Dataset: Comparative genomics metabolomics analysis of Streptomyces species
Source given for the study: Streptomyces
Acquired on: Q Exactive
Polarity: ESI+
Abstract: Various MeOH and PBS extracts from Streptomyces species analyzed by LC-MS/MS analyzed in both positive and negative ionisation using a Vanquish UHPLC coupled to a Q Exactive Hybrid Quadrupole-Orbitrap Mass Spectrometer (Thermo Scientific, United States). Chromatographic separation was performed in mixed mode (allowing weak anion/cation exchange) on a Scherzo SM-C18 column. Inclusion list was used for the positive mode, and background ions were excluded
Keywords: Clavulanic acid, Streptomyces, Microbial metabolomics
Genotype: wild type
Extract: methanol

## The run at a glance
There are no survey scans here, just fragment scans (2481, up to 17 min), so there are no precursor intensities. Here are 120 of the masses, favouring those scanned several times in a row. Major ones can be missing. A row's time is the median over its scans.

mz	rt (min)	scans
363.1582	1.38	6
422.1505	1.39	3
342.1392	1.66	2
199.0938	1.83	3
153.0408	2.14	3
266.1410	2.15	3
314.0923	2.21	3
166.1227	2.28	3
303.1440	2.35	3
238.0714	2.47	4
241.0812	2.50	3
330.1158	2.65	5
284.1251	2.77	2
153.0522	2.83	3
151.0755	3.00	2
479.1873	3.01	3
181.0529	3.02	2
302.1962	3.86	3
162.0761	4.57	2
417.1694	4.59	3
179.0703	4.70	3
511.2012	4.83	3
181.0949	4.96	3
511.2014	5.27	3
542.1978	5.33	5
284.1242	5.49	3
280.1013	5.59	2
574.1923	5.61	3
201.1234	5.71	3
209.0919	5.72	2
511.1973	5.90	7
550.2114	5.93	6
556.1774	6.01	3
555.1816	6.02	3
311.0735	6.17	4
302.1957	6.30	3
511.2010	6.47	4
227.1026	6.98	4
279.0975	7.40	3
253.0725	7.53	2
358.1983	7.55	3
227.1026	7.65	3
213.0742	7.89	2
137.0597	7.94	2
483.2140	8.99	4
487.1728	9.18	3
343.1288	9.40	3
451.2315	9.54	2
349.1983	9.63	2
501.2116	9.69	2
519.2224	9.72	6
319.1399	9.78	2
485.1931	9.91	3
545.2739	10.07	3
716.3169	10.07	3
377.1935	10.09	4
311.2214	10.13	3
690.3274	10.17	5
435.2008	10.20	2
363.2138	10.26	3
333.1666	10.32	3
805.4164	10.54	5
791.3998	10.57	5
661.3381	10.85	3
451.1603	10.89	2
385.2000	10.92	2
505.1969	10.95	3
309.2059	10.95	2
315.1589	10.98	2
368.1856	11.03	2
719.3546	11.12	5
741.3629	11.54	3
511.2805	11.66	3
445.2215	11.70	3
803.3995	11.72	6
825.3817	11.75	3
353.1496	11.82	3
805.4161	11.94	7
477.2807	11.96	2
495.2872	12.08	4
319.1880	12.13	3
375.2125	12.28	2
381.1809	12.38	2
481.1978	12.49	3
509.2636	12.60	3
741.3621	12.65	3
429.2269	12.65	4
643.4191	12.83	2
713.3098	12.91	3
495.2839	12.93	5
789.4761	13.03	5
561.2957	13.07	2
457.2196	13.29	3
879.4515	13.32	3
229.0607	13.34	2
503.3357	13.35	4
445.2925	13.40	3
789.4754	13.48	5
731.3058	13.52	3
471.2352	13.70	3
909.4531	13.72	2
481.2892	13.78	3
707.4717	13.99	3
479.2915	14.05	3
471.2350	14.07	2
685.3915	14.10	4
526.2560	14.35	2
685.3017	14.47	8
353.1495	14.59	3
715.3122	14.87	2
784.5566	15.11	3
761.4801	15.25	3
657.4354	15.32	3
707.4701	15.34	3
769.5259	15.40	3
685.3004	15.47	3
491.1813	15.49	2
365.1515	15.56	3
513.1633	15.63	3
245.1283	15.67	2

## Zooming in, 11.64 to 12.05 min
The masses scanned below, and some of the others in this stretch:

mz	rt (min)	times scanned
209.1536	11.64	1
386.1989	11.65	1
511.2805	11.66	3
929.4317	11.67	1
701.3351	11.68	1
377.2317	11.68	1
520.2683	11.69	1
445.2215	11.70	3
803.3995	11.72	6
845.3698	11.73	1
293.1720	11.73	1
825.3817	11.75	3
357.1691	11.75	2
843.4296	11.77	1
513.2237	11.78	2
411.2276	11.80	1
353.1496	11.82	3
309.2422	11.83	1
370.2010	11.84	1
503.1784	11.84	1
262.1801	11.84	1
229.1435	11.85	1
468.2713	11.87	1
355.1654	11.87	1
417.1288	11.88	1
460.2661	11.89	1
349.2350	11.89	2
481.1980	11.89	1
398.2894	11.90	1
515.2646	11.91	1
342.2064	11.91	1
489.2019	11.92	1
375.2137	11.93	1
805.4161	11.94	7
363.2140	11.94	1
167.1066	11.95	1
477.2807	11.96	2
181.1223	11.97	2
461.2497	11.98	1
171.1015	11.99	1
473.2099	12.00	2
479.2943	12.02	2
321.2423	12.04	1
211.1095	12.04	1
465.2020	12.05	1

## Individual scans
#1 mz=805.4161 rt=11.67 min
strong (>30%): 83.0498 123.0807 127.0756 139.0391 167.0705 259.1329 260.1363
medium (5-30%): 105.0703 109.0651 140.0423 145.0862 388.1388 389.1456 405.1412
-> Ion formula C46H61O12+; adduct and structure open. Confidence 0.98.
Peaks:
- 83.0498 = C5H7O+
- 105.0703 = C8H9+
- 109.0651 = C7H9O+
- 123.0807 = C8H11O+
- 127.0756 = C7H11O2+
- 139.0391 = C7H7O3+
- 145.0862 = C7H13O3+
- 167.0705 = C9H11O3+
- 259.1329 = C16H19O3+
- 389.1456 = C17H25O10+

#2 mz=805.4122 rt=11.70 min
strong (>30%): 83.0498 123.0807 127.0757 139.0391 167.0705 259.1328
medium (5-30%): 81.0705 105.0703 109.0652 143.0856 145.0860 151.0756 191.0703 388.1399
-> Ion formula C46H61O12+; adduct and structure open. Confidence 0.98.
Peaks:
- 81.0705 = C6H9+
- 83.0498 = C5H7O+
- 105.0703 = C8H9+
- 109.0652 = C7H9O+
- 123.0807 = C8H11O+
- 127.0757 = C7H11O2+
- 139.0391 = C7H7O3+
- 143.0856 = C11H11+
- 145.0860 = C7H13O3+
- 151.0756 = C9H11O2+
- 167.0705 = C9H11O3+
- 191.0703 = C11H11O3+
- 259.1328 = C16H19O3+

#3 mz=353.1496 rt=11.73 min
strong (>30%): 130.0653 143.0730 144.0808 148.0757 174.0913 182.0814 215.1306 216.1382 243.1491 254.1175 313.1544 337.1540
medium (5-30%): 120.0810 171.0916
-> Likely calcium adduct ion: CaC14H25N4O4+. Confidence 0.61.

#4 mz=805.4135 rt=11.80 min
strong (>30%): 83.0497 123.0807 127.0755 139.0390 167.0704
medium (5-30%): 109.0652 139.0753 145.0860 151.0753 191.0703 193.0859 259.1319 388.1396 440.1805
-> Ion formula C46H61O12+; adduct and structure open. Confidence 0.98.
Peaks:
- 83.0497 = C5H7O+
- 109.0652 = C7H9O+
- 123.0807 = C8H11O+
- 127.0755 = C7H11O2+
- 139.0390 = C7H7O3+
- 139.0753 = C8H11O2+
- 145.0860 = C7H13O3+
- 151.0753 = C9H11O2+
- 167.0704 = C9H11O3+
- 191.0703 = C11H11O3+
- 193.0859 = C11H13O3+

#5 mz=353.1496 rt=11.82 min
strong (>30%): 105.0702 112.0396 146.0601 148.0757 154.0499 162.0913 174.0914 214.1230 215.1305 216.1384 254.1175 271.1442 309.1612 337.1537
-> Likely calcium adduct ion: CaC14H25N4O4+. Confidence 0.53.

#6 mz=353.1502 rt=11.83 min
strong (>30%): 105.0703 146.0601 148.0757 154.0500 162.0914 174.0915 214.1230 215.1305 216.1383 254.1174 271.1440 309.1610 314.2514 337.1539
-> Likely calcium adduct ion: CaC14H25N4O4+. Confidence 0.53.

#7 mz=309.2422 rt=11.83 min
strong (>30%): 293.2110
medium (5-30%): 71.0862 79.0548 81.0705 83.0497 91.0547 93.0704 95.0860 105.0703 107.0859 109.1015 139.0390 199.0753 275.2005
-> Ion formula C19H33O3+; adduct and structure open. Confidence 0.99.
Peaks:
- 71.0862 = C5H11+
- 79.0548 = C6H7+
- 81.0705 = C6H9+
- 83.0497 = C5H7O+
- 91.0547 = C7H7+
- 93.0704 = C7H9+
- 95.0860 = C7H11+
- 105.0703 = C8H9+
- 107.0859 = C8H11+
- 109.1015 = C8H13+
- 139.0390 = C7H7O3+
- 275.2005 = C18H27O2+
- 293.2110 = C18H29O3+

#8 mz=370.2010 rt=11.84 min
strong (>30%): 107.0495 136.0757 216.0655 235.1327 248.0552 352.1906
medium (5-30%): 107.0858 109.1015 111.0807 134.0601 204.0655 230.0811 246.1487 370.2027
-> Ion formula C22H28NO4+; adduct and structure open. Confidence 1.00.
Peaks:
- 107.0495 = C7H7O+
- 107.0858 = C8H11+
- 109.1015 = C8H13+
- 111.0807 = C7H11O+
- 134.0601 = C8H8NO+
- 136.0757 = C8H10NO+
- 204.0655 = C11H10NO3+
- 216.0655 = C12H10NO3+
- 230.0811 = C13H12NO3+
- 235.1327 = C14H19O3+
- 246.1487 = C15H20NO2+
- 352.1906 = C22H26NO3+
- 370.2027 = C22H28NO4+ (precursor)

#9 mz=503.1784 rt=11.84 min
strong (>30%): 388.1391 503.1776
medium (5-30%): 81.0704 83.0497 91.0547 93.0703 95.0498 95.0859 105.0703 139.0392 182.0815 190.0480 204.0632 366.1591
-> By mass alone: 139.0392 C7H7O3+, 105.0703 C8H9+, 95.0859 C7H11+, 95.0498 C6H7O+, 93.0703 C7H9+, 91.0547 C7H7+, 83.0497 C5H7O+, 81.0704 C6H9+. Possible markers: 91.0547 (benzyl or tropylium). Candidate ion formulas, none certain: C26H28N2NaO7+, score 0.12. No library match.

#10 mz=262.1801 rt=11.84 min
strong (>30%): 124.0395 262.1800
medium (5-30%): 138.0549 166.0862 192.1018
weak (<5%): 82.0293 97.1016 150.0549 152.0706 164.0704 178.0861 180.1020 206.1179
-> Ion formula C16H24NO2+; adduct and structure open. Confidence 1.00.
Peaks:
- 97.1016 = C7H13+
- 124.0395 = C6H6NO2+
- 138.0549 = C7H8NO2+
- 152.0706 = C8H10NO2+
- 166.0862 = C9H12NO2+
- 192.1018 = C11H14NO2+
- 262.1800 = C16H24NO2+ (precursor)

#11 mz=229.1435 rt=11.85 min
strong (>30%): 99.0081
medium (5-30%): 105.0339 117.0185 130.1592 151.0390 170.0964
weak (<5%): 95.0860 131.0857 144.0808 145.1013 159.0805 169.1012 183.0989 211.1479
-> Likely formula C12H20O4 ([M+H]+, ion C12H21O4+). Confidence 0.97.
Peaks:
- 99.0081 = C4H3O3+
- 105.0339 = C7H5O+
- 117.0185 = C4H5O4+
- 145.1013 = C11H13+

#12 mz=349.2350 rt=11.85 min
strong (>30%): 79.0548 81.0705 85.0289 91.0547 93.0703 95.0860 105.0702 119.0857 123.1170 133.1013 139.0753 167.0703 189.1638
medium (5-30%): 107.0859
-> Ion formula probably C19H34NaO4+. Another ion of the same compound would help confirm this. Confidence 0.89.
Peaks:
- 79.0548 = C6H7+
- 81.0705 = C6H9+
- 85.0289 = C4H5O2+
- 91.0547 = C7H7+
- 93.0703 = C7H9+
- 95.0860 = C7H11+
- 105.0702 = C8H9+
- 107.0859 = C8H11+
- 119.0857 = C9H11+
- 123.1170 = C9H15+
- 133.1013 = C10H13+
- 139.0753 = C8H11O2+
- 167.0703 = C9H11O3+
- 189.1638 = C14H21+

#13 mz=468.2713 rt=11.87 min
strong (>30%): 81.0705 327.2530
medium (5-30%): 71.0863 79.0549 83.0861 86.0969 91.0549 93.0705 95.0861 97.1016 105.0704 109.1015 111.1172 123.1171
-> Ion formula probably C21H43NO8P+. Confidence 0.88. Class: Glycerophospholipids.
Peaks:
- 71.0863 = C5H11+
- 79.0549 = C6H7+
- 81.0705 = C6H9+
- 83.0861 = C6H11+
- 86.0969 = C5H12N+
- 91.0549 = C7H7+
- 93.0705 = C7H9+
- 95.0861 = C7H11+
- 97.1016 = C7H13+
- 105.0704 = C8H9+
- 109.1015 = C8H13+
- 111.1172 = C8H15+
- 123.1171 = C9H15+
- 327.2530 = C19H35O4+

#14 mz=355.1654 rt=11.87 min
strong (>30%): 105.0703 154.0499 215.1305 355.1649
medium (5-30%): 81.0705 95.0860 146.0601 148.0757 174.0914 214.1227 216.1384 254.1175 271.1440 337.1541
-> Likely formula C20H22N2O4 ([M+H]+, ion C20H23N2O4+). A better scan would help confirm this. Confidence 0.78.
Peaks:
- 81.0705 = C6H9+
- 95.0860 = C7H11+
- 105.0703 = C8H9+
- 146.0601 = C9H8NO+
- 148.0757 = C9H10NO+
- 154.0499 = C7H8NO3+
- 174.0914 = C11H12NO+
- 214.1227 = C14H16NO+
- 215.1305 = C14H17NO+•
- 216.1384 = C14H18NO+
- 254.1175 = C16H16NO2+
- 271.1440 = C16H19N2O2+
- 355.1649 = C20H23N2O4+ (precursor)

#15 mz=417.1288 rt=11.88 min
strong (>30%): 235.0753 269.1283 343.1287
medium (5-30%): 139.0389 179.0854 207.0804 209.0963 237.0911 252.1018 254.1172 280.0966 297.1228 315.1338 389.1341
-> [M+H]+ of C20H20N2O8; best candidate, uncertain: N,N'-diformyldityrosine, O=CNC(Cc1ccc(O)c(-c2cc(CC(NC=O)C(=O)O)ccc2O)c1)C(=O)O. Confidence 0.60. Class: Carboxylic acids and derivatives.
Peaks:
- 139.0389 = C7H7O3+
- 179.0854 = C14H11+
- 207.0804 = C15H11O+
- 209.0963 = C15H13O+
- 235.0753 = C16H11O2+
- 237.0911 = C16H13O2+
- 252.1018 = C16H14NO2+
- 254.1172 = C16H16NO2+
- 269.1283 = C16H17N2O2+
- 280.0966 = C17H14NO3+
- 315.1338 = C17H19N2O4+
- 343.1287 = C18H19N2O5+
- 389.1341 = C19H21N2O7+
Structure candidates for C20H20N2O8 [M+H]+, most likely first:
- N,N'-diformyldityrosine, O=CNC(Cc1ccc(O)c(-c2cc(CC(NC=O)C(=O)O)ccc2O)c1)C(=O)O: 60%
- other: 40%

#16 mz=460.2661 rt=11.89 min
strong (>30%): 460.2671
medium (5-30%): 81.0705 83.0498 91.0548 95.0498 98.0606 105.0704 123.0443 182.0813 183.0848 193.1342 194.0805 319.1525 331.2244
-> Precursor loses C5H7NO3 to 331.2244. By mass alone: 123.0443 C7H7O2+, 105.0704 C8H9+, 98.0606 C5H8NO+, 95.0498 C6H7O+, 91.0548 C7H7+, 81.0705 C6H9+. Possible markers: 91.0548 (benzyl or tropylium). Formula: undetermined. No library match.

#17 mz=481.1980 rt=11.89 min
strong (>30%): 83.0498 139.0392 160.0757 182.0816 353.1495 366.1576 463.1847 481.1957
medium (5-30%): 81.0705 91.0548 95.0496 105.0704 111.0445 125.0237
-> By mass alone: 160.0757 C10H10NO+, 139.0392 C7H7O3+, 125.0237 C6H5O3+, 111.0445 C6H7O2+, 105.0704 C8H9+, 95.0496 C6H7O+, 91.0548 C7H7+, 83.0498 C5H7O+. Possible markers: 91.0548 (benzyl or tropylium). Candidate ion formulas, none certain: C26H29N2O7+, score 0.21. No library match.

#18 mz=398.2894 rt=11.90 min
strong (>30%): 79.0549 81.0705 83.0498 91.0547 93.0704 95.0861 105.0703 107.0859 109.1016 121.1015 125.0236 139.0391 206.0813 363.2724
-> Ion formula probably C22H40NO5+. A better scan would help confirm this. Confidence 0.65.
Peaks:
- 79.0549 = C6H7+
- 81.0705 = C6H9+
- 83.0498 = C5H7O+
- 91.0547 = C7H7+
- 93.0704 = C7H9+
- 95.0861 = C7H11+
- 105.0703 = C8H9+
- 107.0859 = C8H11+
- 109.1016 = C8H13+
- 121.1015 = C9H13+
- 125.0236 = C6H5O3+
- 139.0391 = C7H7O3+
- 206.0813 = C11H12NO3+

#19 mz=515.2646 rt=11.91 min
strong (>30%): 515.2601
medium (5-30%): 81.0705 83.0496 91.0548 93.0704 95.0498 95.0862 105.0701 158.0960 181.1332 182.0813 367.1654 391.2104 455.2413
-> By mass alone: 105.0701 C8H9+, 95.0498 C6H7O+, 93.0704 C7H9+, 91.0548 C7H7+, 83.0496 C5H7O+, 81.0705 C6H9+. Possible markers: 91.0548 (benzyl or tropylium). Formula: undetermined. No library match.

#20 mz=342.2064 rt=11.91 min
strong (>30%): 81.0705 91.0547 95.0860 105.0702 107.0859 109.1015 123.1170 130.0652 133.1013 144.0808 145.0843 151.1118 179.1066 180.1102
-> Ion formula probably C21H28NO3+. Confidence 0.63.
Peaks:
- 81.0705 = C6H9+
- 91.0547 = C7H7+
- 95.0860 = C7H11+
- 105.0702 = C8H9+
- 107.0859 = C8H11+
- 109.1015 = C8H13+
- 123.1170 = C9H15+
- 130.0652 = C9H8N+
- 133.1013 = C10H13+
- 144.0808 = C10H10N+
- 151.1118 = C10H15O+
- 179.1066 = C11H15O2+

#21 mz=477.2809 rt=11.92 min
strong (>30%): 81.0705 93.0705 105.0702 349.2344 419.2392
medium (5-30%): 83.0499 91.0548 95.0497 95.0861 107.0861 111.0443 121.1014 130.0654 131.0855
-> By mass alone: 131.0855 C10H11+, 130.0654 C9H8N+, 121.1014 C9H13+, 111.0443 C6H7O2+, 107.0861 C8H11+, 105.0702 C8H9+, 95.0861 C7H11+, 95.0497 C6H7O+, 93.0705 C7H9+, 91.0548 C7H7+. Possible markers: 130.0654 (indole methylene), 91.0548 (benzyl or tropylium). Formula: undetermined. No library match.

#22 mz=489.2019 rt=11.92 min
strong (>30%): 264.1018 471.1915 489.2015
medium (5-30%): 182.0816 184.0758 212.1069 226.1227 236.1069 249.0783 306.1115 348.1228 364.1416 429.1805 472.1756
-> Ion formula C28H29N2O6+; adduct and structure open. Confidence 1.00.
Peaks:
- 182.0816 = C9H12NO3+
- 184.0758 = C12H10NO+
- 212.1069 = C14H14NO+
- 226.1227 = C15H16NO+
- 236.1069 = C16H14NO+
- 249.0783 = C16H11NO2+•
- 264.1018 = C17H14NO2+
- 348.1228 = C21H18NO4+
- 364.1416 = C21H20N2O4+•
- 429.1805 = C26H25N2O4+
- 471.1915 = C28H27N2O5+
- 472.1756 = C28H26NO6+
- 489.2015 = C28H29N2O6+ (precursor)

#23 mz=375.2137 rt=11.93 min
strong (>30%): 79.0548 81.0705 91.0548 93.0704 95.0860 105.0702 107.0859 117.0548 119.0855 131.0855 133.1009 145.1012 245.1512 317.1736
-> By mass alone: 145.1012 C11H13+, 131.0855 C10H11+, 119.0855 C9H11+, 117.0548 C5H9O3+, 107.0859 C8H11+, 105.0702 C8H9+, 95.0860 C7H11+, 93.0704 C7H9+, 91.0548 C7H7+, 79.0548 C6H7+. Possible markers: 91.0548 (benzyl or tropylium). Formula: undetermined. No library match.

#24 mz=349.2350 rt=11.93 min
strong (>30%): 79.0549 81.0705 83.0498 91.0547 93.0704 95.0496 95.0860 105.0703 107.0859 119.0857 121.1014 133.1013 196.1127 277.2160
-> Ion formula probably C19H34NaO4+. Another ion of the same compound would help confirm this. Confidence 0.64.
Peaks:
- 79.0549 = C6H7+
- 81.0705 = C6H9+
- 83.0498 = C5H7O+
- 91.0547 = C7H7+
- 93.0704 = C7H9+
- 95.0496 = C6H7O+
- 95.0860 = C7H11+
- 105.0703 = C8H9+
- 107.0859 = C8H11+
- 119.0857 = C9H11+
- 121.1014 = C9H13+
- 133.1013 = C10H13+
- 277.2160 = C18H29O2+

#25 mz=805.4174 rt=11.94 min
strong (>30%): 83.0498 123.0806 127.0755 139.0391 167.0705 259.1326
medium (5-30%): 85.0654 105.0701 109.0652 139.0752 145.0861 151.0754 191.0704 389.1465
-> Ion formula C46H61O12+; adduct and structure open. Confidence 0.98.
Peaks:
- 83.0498 = C5H7O+
- 85.0654 = C5H9O+
- 105.0701 = C8H9+
- 109.0652 = C7H9O+
- 123.0806 = C8H11O+
- 127.0755 = C7H11O2+
- 139.0391 = C7H7O3+
- 139.0752 = C8H11O2+
- 145.0861 = C7H13O3+
- 151.0754 = C9H11O2+
- 167.0705 = C9H11O3+
- 191.0704 = C11H11O3+
- 259.1326 = C16H19O3+

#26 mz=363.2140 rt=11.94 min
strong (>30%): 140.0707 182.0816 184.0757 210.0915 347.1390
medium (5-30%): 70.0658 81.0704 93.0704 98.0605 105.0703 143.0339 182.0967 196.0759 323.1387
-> By mass alone: 143.0339 C6H7O4+, 140.0707 C7H10NO2+, 105.0703 C8H9+, 98.0605 C5H8NO+, 93.0704 C7H9+, 81.0704 C6H9+. Formula: undetermined. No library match.

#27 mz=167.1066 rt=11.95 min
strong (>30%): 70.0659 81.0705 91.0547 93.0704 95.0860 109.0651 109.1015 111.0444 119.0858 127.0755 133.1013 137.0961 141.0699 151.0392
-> Precursor loses CH2O to 137.0961, C4H8 to 111.0444. By mass alone: 137.0961 C9H13O+, 133.1013 C10H13+, 127.0755 C7H11O2+, 119.0858 C9H11+, 111.0444 C6H7O2+, 109.1015 C8H13+, 109.0651 C7H9O+, 95.0860 C7H11+, 93.0704 C7H9+, 91.0547 C7H7+, 81.0705 C6H9+. Possible markers: 91.0547 (benzyl or tropylium). Formula: undetermined. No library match.

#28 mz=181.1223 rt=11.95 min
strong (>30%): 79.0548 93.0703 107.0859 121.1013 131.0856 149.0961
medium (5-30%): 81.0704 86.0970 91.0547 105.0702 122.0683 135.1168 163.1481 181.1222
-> Precursor loses CH4O to 149.0961, CH2O2 to 135.1168, C2H4O2 to 121.1013. By mass alone: 149.0961 C10H13O+, 135.1168 C10H15+, 121.1013 C9H13+, 107.0859 C8H11+, 105.0702 C8H9+, 93.0703 C7H9+, 91.0547 C7H7+, 86.0970 C5H12N+, 81.0704 C6H9+, 79.0548 C6H7+. Formula: undetermined. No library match.

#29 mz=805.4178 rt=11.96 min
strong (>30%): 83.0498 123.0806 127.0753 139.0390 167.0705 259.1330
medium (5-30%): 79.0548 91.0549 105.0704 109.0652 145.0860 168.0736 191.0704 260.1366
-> Ion formula C46H61O12+; adduct and structure open. Confidence 0.98.
Peaks:
- 79.0548 = C6H7+
- 83.0498 = C5H7O+
- 91.0549 = C7H7+
- 105.0704 = C8H9+
- 109.0652 = C7H9O+
- 123.0806 = C8H11O+
- 127.0753 = C7H11O2+
- 139.0390 = C7H7O3+
- 145.0860 = C7H13O3+
- 167.0705 = C9H11O3+
- 191.0704 = C11H11O3+
- 259.1330 = C16H19O3+

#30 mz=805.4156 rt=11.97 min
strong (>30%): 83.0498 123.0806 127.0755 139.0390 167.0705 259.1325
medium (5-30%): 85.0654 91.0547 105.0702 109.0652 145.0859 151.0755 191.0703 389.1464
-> Ion formula C46H61O12+; adduct and structure open. Confidence 0.98.
Peaks:
- 83.0498 = C5H7O+
- 85.0654 = C5H9O+
- 91.0547 = C7H7+
- 105.0702 = C8H9+
- 109.0652 = C7H9O+
- 123.0806 = C8H11O+
- 127.0755 = C7H11O2+
- 139.0390 = C7H7O3+
- 145.0859 = C7H13O3+
- 151.0755 = C9H11O2+
- 167.0705 = C9H11O3+
- 191.0703 = C11H11O3+
- 259.1325 = C16H19O3+

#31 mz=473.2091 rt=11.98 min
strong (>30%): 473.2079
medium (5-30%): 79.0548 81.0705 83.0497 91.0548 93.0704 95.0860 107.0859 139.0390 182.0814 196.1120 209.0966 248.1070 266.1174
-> By mass alone: 139.0390 C7H7O3+, 107.0859 C8H11+, 95.0860 C7H11+, 93.0704 C7H9+, 91.0548 C7H7+, 83.0497 C5H7O+, 81.0705 C6H9+. Possible markers: 91.0548 (benzyl or tropylium). Candidate ion formulas, none certain: C25H33N2O5S+, score 0.13. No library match.

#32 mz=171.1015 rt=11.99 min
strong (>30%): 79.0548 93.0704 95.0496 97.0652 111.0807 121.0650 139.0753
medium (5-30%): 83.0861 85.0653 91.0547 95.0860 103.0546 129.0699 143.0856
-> Likely formula C9H14O3 ([M+H]+, ion C9H15O3+). Confidence 0.76.
Peaks:
- 79.0548 = C6H7+
- 83.0861 = C6H11+
- 85.0653 = C5H9O+
- 91.0547 = C7H7+
- 93.0704 = C7H9+
- 95.0496 = C6H7O+
- 95.0860 = C7H11+
- 97.0652 = C6H9O+
- 103.0546 = C8H7+
- 111.0807 = C7H11O+
- 121.0650 = C8H9O+
- 139.0753 = C8H11O2+

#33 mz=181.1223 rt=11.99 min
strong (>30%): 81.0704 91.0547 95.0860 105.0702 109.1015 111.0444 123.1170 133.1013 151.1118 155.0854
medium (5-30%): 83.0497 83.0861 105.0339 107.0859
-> Likely formula C11H16O2 ([M+H]+, ion C11H17O2+). Confidence 0.75.
Peaks:
- 81.0704 = C6H9+
- 83.0497 = C5H7O+
- 83.0861 = C6H11+
- 91.0547 = C7H7+
- 95.0860 = C7H11+
- 105.0702 = C8H9+
- 107.0859 = C8H11+
- 109.1015 = C8H13+
- 111.0444 = C6H7O2+
- 123.1170 = C9H15+
- 133.1013 = C10H13+
- 151.1118 = C10H15O+

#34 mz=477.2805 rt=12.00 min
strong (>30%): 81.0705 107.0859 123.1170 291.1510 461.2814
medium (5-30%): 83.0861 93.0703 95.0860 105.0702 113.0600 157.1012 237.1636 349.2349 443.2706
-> By mass alone: 157.1012 C12H13+, 123.1170 C9H15+, 113.0600 C6H9O2+, 107.0859 C8H11+, 105.0702 C8H9+, 95.0860 C7H11+, 93.0703 C7H9+, 83.0861 C6H11+, 81.0705 C6H9+. Formula: undetermined. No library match.

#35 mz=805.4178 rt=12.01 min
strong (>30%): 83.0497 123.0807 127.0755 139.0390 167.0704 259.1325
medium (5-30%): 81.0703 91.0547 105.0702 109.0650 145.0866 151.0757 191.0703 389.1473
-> Ion formula C46H61O12+; adduct and structure open. Confidence 0.98.
Peaks:
- 81.0703 = C6H9+
- 83.0497 = C5H7O+
- 91.0547 = C7H7+
- 105.0702 = C8H9+
- 109.0650 = C7H9O+
- 123.0807 = C8H11O+
- 127.0755 = C7H11O2+
- 139.0390 = C7H7O3+
- 145.0866 = C7H13O3+
- 151.0757 = C9H11O2+
- 167.0704 = C9H11O3+
- 191.0703 = C11H11O3+
- 259.1325 = C16H19O3+

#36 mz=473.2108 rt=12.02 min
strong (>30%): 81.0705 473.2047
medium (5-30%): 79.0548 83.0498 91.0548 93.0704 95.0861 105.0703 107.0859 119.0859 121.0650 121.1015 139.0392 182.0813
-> By mass alone: 139.0392 C7H7O3+, 121.1015 C9H13+, 121.0650 C8H9O+, 119.0859 C9H11+, 107.0859 C8H11+, 105.0703 C8H9+, 95.0861 C7H11+, 93.0704 C7H9+, 91.0548 C7H7+, 79.0548 C6H7+. Possible markers: 91.0548 (benzyl or tropylium). Formula: undetermined. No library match.

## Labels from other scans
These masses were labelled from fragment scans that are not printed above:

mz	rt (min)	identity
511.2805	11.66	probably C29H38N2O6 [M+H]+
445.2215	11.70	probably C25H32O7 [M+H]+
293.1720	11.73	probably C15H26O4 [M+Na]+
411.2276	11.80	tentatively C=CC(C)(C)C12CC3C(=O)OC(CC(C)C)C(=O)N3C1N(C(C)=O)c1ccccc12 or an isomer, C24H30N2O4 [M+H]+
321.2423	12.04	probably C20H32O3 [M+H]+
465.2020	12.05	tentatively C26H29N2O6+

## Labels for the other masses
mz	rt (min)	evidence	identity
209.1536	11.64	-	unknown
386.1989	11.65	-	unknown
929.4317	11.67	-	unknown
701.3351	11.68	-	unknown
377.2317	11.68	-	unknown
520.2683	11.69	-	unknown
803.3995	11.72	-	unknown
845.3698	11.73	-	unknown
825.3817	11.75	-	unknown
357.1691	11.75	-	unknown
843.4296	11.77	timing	probably [2M+Na]+ of the molecule that gives 411.2276 (C24H30N2O4)
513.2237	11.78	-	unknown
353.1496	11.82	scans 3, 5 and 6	probably a calcium adduct ion
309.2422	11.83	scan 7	C19H33O3+
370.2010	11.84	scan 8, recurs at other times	C22H28NO4+ (perhaps background, or a peak's tail)
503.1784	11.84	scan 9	unknown
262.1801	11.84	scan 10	C16H24NO2+
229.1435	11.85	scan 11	probably C12H20O4 [M+H]+
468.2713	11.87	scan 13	tentatively C21H43NO8P+
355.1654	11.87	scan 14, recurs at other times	probably C20H22N2O4 [M+H]+ (perhaps background, or a peak's tail)
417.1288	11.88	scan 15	tentatively N,N'-diformyldityrosine, C20H20N2O8 [M+H]+
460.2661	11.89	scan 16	unknown
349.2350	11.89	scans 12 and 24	tentatively C19H34NaO4+
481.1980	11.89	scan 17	unknown
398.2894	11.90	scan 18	tentatively C22H40NO5+
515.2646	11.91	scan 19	unknown
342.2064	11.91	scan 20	tentatively C21H28NO3+
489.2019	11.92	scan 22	C28H29N2O6+
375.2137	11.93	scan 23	unknown
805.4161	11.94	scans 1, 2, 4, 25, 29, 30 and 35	C46H61O12+
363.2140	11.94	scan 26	unknown
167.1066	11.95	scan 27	unknown
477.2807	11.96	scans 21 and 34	unknown
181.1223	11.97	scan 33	probably C11H16O2 [M+H]+
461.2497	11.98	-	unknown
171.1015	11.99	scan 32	probably C9H14O3 [M+H]+
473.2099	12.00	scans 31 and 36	unknown
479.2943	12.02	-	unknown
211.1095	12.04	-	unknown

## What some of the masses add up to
- At 11.80 min, 2 masses probably come from one molecule, tentatively C=CC(C)(C)C12CC3C(=O)OC(CC(C)C)C(=O)N3C1N(C(C)=O)c1ccccc12 or an isomer (C24H30N2O4): 411.2276 [M+H]+ and 843.4296 [2M+Na]+.